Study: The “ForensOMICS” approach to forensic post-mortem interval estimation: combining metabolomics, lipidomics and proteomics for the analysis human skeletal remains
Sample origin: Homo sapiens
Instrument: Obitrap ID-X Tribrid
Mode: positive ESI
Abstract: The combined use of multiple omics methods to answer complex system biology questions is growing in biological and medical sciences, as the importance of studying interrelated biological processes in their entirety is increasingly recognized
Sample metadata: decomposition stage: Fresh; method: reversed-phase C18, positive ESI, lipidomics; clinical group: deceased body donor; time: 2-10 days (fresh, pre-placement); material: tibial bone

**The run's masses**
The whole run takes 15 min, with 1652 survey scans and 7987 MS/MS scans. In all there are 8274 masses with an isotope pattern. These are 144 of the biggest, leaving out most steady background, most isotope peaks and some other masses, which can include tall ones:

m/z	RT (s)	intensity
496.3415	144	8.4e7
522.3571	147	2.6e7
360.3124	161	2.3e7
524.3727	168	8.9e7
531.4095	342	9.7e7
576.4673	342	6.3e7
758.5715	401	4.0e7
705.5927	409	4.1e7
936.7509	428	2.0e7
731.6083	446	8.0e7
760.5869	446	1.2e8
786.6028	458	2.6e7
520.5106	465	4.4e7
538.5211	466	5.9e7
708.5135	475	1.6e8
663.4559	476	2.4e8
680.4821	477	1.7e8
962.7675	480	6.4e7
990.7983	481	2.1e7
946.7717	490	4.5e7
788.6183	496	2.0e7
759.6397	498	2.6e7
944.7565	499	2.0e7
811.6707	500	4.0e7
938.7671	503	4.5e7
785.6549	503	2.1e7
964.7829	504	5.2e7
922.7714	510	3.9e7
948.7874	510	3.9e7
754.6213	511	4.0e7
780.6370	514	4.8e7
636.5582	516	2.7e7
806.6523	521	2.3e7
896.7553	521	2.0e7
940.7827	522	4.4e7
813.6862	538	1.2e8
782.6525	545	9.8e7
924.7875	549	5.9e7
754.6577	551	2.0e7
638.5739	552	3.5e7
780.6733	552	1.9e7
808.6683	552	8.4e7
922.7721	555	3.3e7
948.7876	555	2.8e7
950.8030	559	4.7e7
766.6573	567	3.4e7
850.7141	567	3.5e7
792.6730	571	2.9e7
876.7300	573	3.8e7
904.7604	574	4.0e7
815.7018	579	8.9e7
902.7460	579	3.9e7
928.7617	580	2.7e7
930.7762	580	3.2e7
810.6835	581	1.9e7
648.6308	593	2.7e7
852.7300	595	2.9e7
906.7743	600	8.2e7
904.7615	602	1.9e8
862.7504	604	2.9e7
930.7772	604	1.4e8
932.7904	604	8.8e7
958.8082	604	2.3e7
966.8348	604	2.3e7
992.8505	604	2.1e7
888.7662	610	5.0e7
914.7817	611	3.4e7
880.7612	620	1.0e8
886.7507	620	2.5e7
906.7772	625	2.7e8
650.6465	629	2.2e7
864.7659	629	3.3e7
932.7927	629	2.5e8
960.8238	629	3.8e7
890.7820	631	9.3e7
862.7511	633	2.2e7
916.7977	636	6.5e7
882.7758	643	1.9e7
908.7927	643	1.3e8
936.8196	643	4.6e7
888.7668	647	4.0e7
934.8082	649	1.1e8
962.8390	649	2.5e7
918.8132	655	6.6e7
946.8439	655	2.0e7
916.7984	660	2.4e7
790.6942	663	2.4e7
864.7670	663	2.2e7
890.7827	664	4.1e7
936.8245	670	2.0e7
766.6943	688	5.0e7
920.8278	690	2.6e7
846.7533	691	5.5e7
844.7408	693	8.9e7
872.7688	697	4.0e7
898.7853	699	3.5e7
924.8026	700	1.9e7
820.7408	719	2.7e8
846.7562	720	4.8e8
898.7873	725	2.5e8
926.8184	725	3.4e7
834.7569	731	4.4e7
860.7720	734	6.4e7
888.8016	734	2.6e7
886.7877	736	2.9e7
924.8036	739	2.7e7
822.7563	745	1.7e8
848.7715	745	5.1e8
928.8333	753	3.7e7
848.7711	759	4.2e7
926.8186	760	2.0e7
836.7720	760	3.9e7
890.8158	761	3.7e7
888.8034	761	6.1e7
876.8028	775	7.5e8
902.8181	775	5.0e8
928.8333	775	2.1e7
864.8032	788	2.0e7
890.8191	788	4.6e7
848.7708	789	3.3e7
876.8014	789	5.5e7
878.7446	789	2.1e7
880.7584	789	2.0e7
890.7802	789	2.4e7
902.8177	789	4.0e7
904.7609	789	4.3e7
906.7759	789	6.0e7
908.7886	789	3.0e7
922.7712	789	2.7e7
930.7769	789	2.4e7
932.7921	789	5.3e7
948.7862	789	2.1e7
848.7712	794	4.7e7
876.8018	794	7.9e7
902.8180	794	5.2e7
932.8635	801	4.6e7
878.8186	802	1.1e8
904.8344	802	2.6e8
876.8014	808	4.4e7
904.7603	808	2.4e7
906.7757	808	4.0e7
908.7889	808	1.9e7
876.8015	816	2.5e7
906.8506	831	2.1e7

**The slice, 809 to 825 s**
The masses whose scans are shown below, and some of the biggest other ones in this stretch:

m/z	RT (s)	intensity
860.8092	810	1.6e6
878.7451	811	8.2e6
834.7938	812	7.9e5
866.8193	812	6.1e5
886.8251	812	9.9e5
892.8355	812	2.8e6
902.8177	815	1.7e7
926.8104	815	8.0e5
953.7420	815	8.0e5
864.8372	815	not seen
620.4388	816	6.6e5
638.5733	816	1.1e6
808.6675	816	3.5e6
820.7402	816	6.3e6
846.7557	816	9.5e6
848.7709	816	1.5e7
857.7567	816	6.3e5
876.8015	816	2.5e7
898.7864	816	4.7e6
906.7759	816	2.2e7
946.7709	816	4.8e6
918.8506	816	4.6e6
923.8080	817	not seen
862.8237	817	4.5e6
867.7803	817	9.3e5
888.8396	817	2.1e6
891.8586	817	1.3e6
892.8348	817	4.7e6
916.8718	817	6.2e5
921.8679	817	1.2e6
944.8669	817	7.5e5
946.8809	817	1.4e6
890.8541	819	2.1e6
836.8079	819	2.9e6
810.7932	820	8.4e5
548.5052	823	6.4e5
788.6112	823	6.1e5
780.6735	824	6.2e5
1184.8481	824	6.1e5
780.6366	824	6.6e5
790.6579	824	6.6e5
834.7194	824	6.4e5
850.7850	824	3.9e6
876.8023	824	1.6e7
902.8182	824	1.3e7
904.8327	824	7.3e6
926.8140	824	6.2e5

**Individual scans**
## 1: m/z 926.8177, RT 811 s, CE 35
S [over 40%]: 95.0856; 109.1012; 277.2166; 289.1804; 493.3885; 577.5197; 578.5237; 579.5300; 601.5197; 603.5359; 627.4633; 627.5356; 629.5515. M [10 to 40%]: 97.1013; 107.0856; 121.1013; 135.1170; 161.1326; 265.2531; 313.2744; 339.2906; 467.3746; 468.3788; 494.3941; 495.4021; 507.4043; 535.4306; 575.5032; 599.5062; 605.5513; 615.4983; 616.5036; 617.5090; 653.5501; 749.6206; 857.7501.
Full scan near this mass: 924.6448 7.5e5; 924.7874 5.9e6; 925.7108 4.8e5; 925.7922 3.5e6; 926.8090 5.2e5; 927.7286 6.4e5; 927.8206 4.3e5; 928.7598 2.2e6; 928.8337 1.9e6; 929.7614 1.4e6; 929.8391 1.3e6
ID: The ion is C57H109NNaO6+. Another ion of the same compound would help confirm this.
Peaks:
  653.5501 C41H74NaO4+
  629.5515 C41H73O4+
  627.5356 C39H72NaO4+
  615.4983 C37H68NaO5+
  605.5513 C39H73O4+
  603.5359 C39H71O4+
  495.4021 C28H56NaO5+
  467.3746 C28H51O5+
  339.2906 C21H39O3+
  313.2744 C19H37O3+
  289.1804 C18H25O3+
  277.2166 C18H29O2+
  265.2531 C18H33O+
  161.1326 C12H17+
  109.1012 C8H13+
  107.0856 C8H11+
  97.1013 C7H13+
  95.0856 C7H11+

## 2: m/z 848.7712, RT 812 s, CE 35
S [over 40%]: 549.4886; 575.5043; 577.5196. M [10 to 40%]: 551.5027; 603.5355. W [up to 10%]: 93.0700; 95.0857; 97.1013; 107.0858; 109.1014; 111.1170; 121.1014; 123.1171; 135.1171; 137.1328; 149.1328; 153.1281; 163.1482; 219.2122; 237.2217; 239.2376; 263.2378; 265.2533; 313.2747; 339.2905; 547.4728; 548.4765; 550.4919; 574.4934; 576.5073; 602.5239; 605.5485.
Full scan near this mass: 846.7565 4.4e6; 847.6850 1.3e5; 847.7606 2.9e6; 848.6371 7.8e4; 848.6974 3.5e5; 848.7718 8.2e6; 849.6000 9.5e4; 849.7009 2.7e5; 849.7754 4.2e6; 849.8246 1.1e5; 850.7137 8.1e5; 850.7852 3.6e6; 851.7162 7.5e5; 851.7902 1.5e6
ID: triacylglycerol; TG 50:2; C53H98O6; [M+NH4]+.
Peaks:
  603.5355 C39H71O4+
  577.5196 C37H69O4+
  575.5043 C37H67O4+
  551.5027 C35H67O4+
  549.4886 C35H65O4+
  265.2533 C18H33O+
  123.1171 C9H15+
  109.1014 C8H13+
  95.0857 C7H11+

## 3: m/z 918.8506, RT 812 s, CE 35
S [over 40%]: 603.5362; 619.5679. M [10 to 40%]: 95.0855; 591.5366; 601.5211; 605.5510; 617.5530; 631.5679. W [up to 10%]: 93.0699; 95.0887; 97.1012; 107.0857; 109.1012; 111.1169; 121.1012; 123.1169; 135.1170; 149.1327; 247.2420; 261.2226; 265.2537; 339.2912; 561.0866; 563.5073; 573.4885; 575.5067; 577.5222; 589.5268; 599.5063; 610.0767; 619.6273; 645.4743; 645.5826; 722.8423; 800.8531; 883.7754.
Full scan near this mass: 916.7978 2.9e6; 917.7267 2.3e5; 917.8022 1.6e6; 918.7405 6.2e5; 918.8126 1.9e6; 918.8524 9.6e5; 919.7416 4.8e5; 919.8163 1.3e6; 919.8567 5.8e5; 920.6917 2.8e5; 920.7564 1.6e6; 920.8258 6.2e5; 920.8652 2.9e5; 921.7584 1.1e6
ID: Tentative composition C58H112NO6+.
Peaks:
  645.5826 C42H77O4+
  631.5679 C41H75O4+
  619.5679 C40H75O4+
  617.5530 C40H73O4+
  605.5510 C39H73O4+
  603.5362 C39H71O4+
  591.5366 C38H71O4+
  265.2537 C18H33O+
  123.1169 C9H15+
  109.1012 C8H13+
  97.1012 C7H13+
  95.0855 C7H11+

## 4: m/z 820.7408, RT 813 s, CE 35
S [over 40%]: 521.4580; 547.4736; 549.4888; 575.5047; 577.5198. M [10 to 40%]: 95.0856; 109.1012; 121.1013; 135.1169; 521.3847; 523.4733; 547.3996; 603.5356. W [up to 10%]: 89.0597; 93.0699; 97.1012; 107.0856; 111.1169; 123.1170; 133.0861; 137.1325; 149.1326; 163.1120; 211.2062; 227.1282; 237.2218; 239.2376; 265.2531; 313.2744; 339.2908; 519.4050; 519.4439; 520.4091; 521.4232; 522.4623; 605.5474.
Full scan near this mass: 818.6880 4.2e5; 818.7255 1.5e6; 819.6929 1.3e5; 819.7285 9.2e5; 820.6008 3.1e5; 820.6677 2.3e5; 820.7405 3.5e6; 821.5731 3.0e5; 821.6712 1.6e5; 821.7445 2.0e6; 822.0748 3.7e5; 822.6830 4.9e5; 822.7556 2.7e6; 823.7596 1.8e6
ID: [M+NH4]+ of TG 48:2, C51H94O6 (rule-based lipid annotation).
Peaks:
  603.5356 C39H71O4+
  577.5198 C37H69O4+
  575.5047 C37H67O4+
  549.4888 C35H65O4+
  547.4736 C35H63O4+
  523.4733 C33H63O4+
  521.4580 C33H61O4+
  313.2744 C19H37O3+
  265.2531 C18H33O+
  237.2218 C16H29O+
  227.1282 C12H19O4+
  163.1120 C11H15O+
  149.1326 C11H17+
  123.1170 C9H15+
  111.1169 C8H15+
  109.1012 C8H13+
  107.0856 C8H11+
  97.1012 C7H13+
  95.0856 C7H11+
  93.0699 C7H9+

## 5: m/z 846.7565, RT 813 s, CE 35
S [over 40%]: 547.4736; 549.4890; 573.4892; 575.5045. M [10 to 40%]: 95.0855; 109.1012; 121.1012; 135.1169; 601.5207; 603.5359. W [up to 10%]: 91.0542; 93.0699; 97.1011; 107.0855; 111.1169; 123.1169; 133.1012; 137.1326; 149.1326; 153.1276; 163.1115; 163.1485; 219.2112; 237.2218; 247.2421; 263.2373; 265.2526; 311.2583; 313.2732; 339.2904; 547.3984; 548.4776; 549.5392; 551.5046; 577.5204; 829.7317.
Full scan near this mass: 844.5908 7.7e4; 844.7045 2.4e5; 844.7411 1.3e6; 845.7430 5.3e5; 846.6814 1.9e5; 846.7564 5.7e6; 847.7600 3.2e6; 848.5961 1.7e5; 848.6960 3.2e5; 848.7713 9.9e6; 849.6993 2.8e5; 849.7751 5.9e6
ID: [M+NH4]+ of TG 50:3, C53H96O6 (rule-based lipid annotation).
Peaks:
  603.5359 C39H71O4+
  601.5207 C39H69O4+
  575.5045 C37H67O4+
  573.4892 C37H65O4+
  549.4890 C35H65O4+
  547.4736 C35H63O4+
  339.2904 C21H39O3+
  265.2526 C18H33O+
  263.2373 C18H31O+
  237.2218 C16H29O+
  149.1326 C11H17+
  137.1326 C10H17+
  123.1169 C9H15+
  109.1012 C8H13+
  107.0855 C8H11+
  97.1011 C7H13+
  95.0855 C7H11+
  93.0699 C7H9+

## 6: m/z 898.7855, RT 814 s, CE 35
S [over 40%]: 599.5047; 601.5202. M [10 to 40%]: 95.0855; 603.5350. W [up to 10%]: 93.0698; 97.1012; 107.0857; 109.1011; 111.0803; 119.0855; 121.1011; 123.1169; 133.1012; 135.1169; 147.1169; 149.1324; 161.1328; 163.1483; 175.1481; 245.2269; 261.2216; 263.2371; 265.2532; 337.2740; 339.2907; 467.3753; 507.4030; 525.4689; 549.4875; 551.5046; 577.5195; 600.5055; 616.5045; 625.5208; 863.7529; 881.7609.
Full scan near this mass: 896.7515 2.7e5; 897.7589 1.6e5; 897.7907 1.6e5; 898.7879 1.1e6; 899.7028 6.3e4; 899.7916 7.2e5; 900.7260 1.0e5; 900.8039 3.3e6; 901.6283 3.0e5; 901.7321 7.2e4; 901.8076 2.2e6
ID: Ion C57H104NO6+, likely [M+NH4]+ of C57H100O6; structure open. Likely class: Glycerolipids.
Peaks:
  881.7609 C57H101O6+ (loss of NH3)
  603.5350 C39H71O4+
  601.5202 C39H69O4+
  599.5047 C39H67O4+
  577.5195 C37H69O4+
  551.5046 C35H67O4+
  339.2907 C21H39O3+
  337.2740 C21H37O3+
  263.2371 C18H31O+
  123.1169 C9H15+
  109.1011 C8H13+
  95.0855 C7H11+
  93.0698 C7H9+

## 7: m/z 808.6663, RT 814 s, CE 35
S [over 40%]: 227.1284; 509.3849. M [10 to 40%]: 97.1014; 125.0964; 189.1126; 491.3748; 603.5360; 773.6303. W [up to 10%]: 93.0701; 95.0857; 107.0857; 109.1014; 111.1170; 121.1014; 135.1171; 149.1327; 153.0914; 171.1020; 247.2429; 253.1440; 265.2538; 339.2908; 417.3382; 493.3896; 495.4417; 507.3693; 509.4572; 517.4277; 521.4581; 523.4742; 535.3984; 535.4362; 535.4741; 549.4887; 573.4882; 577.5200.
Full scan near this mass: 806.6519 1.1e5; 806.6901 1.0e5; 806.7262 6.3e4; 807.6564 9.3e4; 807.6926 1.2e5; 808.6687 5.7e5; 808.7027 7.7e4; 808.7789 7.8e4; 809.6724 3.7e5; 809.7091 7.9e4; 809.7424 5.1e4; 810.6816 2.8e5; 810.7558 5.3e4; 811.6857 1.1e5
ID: Tentative composition C48H90NO8+.
Peaks:
  773.6303 C48H85O7+ (loss of H2O + NH3)
  603.5360 C39H71O4+
  577.5200 C37H69O4+
  509.3849 C30H53O6+
  491.3748 C30H51O5+
  265.2538 C18H33O+
  227.1284 C12H19O4+
  189.1126 C9H17O4+
  171.1020 C9H15O3+
  125.0964 C8H13O+
  109.1014 C8H13+
  107.0857 C8H11+
  97.1014 C7H13+
  95.0857 C7H11+

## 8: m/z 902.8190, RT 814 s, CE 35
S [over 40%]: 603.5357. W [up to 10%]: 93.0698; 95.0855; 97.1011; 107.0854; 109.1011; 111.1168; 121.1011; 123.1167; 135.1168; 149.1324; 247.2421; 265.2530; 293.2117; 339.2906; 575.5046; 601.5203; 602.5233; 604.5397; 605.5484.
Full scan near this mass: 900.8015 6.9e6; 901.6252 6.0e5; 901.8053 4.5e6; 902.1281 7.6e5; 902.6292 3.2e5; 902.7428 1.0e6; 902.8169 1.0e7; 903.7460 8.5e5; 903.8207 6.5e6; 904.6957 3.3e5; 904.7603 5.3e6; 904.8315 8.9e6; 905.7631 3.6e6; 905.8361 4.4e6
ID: Level 3: TG 54:3 | C57H104O6 | [M+NH4]+. Sum composition; the individual chains are not resolved.
Peaks:
  605.5484 C39H73O4+
  603.5357 C39H71O4+
  601.5203 C39H69O4+
  265.2530 C18H33O+
  95.0855 C7H11+

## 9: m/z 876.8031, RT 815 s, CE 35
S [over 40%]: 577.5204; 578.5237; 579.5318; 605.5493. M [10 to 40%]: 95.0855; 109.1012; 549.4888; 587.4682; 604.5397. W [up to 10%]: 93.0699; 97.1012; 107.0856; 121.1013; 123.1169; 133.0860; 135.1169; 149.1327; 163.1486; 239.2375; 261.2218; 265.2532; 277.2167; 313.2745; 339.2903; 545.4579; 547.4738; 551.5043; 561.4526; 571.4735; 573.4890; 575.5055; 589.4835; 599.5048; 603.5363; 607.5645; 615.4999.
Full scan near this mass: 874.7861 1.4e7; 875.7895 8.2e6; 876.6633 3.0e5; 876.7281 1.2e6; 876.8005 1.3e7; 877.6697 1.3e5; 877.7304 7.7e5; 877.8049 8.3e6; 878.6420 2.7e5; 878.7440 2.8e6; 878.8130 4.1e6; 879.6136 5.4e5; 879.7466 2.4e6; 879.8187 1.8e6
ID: triacylglycerol; TG 52:2; C55H102O6; [M+NH4]+.
Peaks:
  605.5493 C39H73O4+
  603.5363 C39H71O4+
  577.5204 C37H69O4+
  575.5055 C37H67O4+
  549.4888 C35H65O4+
  547.4738 C35H63O4+
  277.2167 C18H29O2+
  265.2532 C18H33O+
  149.1327 C11H17+
  123.1169 C9H15+
  109.1012 C8H13+
  107.0856 C8H11+
  97.1012 C7H13+
  95.0855 C7H11+
  93.0699 C7H9+

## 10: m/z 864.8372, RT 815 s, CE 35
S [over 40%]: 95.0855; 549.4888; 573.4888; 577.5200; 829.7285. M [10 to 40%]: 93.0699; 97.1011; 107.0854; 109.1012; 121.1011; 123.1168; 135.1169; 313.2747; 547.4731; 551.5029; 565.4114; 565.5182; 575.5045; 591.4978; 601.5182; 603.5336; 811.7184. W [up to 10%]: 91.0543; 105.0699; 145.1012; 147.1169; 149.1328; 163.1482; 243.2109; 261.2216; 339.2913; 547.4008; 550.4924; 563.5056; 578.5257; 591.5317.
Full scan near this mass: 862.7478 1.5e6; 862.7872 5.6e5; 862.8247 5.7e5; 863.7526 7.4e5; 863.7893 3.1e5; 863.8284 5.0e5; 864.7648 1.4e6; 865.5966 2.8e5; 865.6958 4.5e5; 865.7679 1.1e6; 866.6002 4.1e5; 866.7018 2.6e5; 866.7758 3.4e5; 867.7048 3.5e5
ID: Tentative composition C55H110NO5+. This scan alone may not settle the call. Some main peaks are unassigned, so the spectrum may be mixed.

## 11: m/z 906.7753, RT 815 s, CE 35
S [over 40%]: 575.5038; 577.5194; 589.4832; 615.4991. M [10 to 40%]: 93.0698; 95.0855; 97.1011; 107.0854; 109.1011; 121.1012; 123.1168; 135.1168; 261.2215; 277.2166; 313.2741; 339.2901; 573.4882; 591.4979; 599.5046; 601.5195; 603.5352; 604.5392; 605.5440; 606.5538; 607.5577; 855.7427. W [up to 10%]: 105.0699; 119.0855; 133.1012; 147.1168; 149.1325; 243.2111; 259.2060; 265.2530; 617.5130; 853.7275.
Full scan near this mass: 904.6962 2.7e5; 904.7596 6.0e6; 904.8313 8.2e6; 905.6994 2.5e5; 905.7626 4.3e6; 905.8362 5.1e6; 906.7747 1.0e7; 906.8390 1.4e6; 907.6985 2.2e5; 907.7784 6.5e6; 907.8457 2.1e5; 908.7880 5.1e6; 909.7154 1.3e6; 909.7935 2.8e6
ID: Tentative composition C55H104NO8+.
Peaks:
  853.7275 C55H97O6+ (loss of 2 H2O + NH3)
  617.5130 C39H69O5+
  603.5352 C39H71O4+
  601.5195 C39H69O4+
  591.4979 C37H67O5+
  589.4832 C37H65O5+
  577.5194 C37H69O4+
  575.5038 C37H67O4+
  573.4882 C37H65O4+
  339.2901 C21H39O3+
  313.2741 C19H37O3+
  277.2166 C18H29O2+
  265.2530 C18H33O+
  261.2215 C18H29O+
  259.2060 C18H27O+
  243.2111 C18H27+
  149.1325 C11H17+
  147.1168 C11H15+
  133.1012 C10H13+
  123.1168 C9H15+
  119.0855 C9H11+
  109.1011 C8H13+
  107.0854 C8H11+
  105.0699 C8H9+
  97.1011 C7H13+
  95.0855 C7H11+
  93.0698 C7H9+

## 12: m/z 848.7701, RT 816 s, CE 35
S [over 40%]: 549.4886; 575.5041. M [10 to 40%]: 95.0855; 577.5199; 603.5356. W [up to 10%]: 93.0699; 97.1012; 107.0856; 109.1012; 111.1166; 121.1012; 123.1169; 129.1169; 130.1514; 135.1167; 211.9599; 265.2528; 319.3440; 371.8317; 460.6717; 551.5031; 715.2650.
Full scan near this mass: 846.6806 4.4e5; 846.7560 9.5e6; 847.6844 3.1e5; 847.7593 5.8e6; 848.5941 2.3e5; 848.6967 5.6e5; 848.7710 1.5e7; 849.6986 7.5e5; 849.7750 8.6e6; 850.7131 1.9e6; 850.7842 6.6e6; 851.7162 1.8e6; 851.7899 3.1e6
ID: Lipid: TG 50:2 (C53H98O6, [M+NH4]+).
Peaks:
  603.5356 C39H71O4+
  577.5199 C37H69O4+
  575.5041 C37H67O4+
  551.5031 C35H67O4+
  549.4886 C35H65O4+
  265.2528 C18H33O+
  123.1169 C9H15+
  109.1012 C8H13+
  95.0855 C7H11+
  93.0699 C7H9+

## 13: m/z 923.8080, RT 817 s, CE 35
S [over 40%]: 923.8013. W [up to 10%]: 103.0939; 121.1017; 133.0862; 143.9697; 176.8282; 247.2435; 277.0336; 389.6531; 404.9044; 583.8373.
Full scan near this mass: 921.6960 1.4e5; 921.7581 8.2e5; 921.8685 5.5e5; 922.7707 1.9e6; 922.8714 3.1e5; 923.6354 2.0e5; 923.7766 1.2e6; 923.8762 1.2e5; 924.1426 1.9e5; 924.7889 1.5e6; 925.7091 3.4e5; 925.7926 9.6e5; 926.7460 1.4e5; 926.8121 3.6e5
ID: The ion is C58H108NaO6+. Another ion of the same compound would help confirm this.

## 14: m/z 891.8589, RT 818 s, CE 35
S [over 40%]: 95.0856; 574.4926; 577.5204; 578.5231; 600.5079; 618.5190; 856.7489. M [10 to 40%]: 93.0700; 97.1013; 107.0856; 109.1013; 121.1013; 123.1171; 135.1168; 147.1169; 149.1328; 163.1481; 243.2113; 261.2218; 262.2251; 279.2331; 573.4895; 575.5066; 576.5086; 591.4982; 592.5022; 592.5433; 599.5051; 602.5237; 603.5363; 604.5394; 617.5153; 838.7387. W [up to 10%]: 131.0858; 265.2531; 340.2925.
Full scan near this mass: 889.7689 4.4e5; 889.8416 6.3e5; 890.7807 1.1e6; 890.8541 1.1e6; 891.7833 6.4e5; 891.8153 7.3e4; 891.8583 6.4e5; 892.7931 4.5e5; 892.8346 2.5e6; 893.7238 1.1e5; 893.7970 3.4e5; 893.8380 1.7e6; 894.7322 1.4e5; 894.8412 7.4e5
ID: Tentative composition C57H112NO5+. The selected precursor is its M+1 isotope peak. The spectrum may be mixed.

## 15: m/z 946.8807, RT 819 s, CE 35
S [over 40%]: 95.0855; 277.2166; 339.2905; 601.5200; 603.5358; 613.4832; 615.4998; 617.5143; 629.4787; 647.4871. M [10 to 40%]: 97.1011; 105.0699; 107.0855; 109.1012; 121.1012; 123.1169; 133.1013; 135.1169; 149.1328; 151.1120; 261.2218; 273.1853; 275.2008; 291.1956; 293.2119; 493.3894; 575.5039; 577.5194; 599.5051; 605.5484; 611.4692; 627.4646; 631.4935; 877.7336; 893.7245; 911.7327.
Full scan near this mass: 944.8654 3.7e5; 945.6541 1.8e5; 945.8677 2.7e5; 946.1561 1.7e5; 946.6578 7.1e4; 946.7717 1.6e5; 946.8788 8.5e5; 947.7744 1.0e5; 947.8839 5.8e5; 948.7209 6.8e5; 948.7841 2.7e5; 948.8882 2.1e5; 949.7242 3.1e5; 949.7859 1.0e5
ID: Tentative composition C60H116NO6+.
Peaks:
  605.5484 C39H73O4+
  603.5358 C39H71O4+
  577.5194 C37H69O4+
  575.5039 C37H67O4+
  493.3894 C30H53O5+
  339.2905 C21H39O3+
  293.2119 C18H29O3+
  291.1956 C18H27O3+
  277.2166 C18H29O2+
  275.2008 C18H27O2+
  273.1853 C18H25O2+
  261.2218 C18H29O+
  151.1120 C10H15O+
  149.1328 C11H17+
  133.1013 C10H13+
  123.1169 C9H15+
  109.1012 C8H13+
  107.0855 C8H11+
  105.0699 C8H9+
  97.1011 C7H13+
  95.0855 C7H11+

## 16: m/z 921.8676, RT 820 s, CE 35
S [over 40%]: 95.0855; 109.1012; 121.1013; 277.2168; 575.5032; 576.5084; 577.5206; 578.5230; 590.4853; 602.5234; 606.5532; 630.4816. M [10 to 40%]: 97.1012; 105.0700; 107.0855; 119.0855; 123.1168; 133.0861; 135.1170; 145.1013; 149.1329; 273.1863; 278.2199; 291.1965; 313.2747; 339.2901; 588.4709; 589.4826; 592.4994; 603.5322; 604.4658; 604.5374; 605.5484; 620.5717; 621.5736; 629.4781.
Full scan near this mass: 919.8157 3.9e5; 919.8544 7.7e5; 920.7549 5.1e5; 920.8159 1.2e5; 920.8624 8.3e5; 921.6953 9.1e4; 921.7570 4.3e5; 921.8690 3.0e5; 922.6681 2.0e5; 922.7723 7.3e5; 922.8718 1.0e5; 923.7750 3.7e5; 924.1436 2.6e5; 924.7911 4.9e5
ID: The ion is C58H114NO6+. Likely class: Glycerolipids. The selected precursor is its M+1 isotope peak. The spectrum may be mixed.

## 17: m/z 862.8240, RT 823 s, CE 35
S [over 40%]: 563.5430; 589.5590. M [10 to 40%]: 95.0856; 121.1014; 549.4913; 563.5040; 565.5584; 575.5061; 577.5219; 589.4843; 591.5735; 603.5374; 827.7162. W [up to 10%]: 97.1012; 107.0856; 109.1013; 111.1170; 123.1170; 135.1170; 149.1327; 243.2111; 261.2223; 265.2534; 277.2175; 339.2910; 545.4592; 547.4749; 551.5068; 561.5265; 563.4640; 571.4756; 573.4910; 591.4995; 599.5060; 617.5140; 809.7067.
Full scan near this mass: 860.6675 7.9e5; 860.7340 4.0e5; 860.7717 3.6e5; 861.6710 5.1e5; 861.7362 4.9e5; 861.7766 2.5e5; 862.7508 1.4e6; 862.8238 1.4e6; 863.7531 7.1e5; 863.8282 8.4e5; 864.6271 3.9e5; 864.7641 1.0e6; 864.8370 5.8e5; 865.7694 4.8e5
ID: The ion is C55H108NO5+.

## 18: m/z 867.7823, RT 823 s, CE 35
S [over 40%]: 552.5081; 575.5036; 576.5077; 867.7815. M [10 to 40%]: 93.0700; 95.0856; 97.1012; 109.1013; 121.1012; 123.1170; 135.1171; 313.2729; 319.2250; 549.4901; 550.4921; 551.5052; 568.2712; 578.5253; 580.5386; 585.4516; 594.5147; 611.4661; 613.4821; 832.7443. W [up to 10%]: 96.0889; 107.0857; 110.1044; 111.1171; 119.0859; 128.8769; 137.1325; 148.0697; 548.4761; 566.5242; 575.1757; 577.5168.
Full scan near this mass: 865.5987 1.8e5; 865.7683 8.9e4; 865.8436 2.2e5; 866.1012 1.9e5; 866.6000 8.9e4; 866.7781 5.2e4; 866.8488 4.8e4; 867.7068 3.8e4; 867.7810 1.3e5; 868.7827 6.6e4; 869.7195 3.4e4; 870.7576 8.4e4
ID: Tentative composition C55H104NaO5+.
Peaks:
  867.7815 precursor
  613.4821 C37H66NaO5+
  585.4516 C35H62NaO5+
  577.5168 C35H70NaO4+
  551.5052 C35H67O4+
  549.4901 C35H65O4+
  319.2250 C18H32NaO3+
  313.2729 C19H37O3+
  137.1325 C10H17+
  123.1170 C9H15+
  119.0859 C9H11+
  111.1171 C8H15+
  109.1013 C8H13+
  107.0857 C8H11+
  97.1012 C7H13+
  95.0856 C7H11+
  93.0700 C7H9+

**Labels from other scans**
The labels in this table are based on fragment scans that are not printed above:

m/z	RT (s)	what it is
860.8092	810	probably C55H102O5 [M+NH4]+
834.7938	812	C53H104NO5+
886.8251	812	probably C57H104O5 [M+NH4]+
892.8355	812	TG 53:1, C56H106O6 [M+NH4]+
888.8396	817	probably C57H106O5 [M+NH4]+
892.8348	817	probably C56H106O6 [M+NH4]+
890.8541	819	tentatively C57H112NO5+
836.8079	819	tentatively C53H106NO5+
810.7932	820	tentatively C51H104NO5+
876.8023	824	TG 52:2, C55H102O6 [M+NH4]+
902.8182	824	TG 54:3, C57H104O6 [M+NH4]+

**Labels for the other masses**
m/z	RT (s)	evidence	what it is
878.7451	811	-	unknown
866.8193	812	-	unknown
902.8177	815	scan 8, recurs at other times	TG 54:3, C57H104O6 [M+NH4]+ (perhaps background, or a peak's tail)
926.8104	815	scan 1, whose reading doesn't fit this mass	unknown
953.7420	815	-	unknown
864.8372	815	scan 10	tentatively C55H110NO5+ (the spectrum may be mixed) (not in the survey scan, so doubtful)
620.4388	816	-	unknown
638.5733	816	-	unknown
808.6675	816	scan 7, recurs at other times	tentatively C48H90NO8+ (perhaps background, or a peak's tail)
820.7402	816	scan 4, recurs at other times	TG 48:2, C51H94O6 [M+NH4]+ (perhaps background, or a peak's tail)
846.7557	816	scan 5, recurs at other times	TG 50:3, C53H96O6 [M+NH4]+ (perhaps background, or a peak's tail)
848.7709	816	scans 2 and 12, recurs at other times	TG 50:2, C53H98O6 [M+NH4]+ (perhaps background, or a peak's tail)
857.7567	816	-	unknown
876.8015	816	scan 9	TG 52:2, C55H102O6 [M+NH4]+
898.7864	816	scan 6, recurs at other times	probably C57H100O6 [M+NH4]+ (perhaps background, or a peak's tail)
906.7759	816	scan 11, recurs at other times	tentatively C55H104NO8+ (perhaps background, or a peak's tail)
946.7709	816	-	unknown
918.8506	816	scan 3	tentatively C58H112NO6+
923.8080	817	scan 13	probably C58H108NaO6+ (not in the survey scan, so doubtful)
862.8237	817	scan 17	probably C55H108NO5+
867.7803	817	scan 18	tentatively C55H104NaO5+
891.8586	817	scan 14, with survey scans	probably an isotope peak of 890.8541
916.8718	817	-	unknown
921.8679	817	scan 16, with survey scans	probably an isotope peak of 920.8627
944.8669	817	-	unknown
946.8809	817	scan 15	tentatively C60H116NO6+
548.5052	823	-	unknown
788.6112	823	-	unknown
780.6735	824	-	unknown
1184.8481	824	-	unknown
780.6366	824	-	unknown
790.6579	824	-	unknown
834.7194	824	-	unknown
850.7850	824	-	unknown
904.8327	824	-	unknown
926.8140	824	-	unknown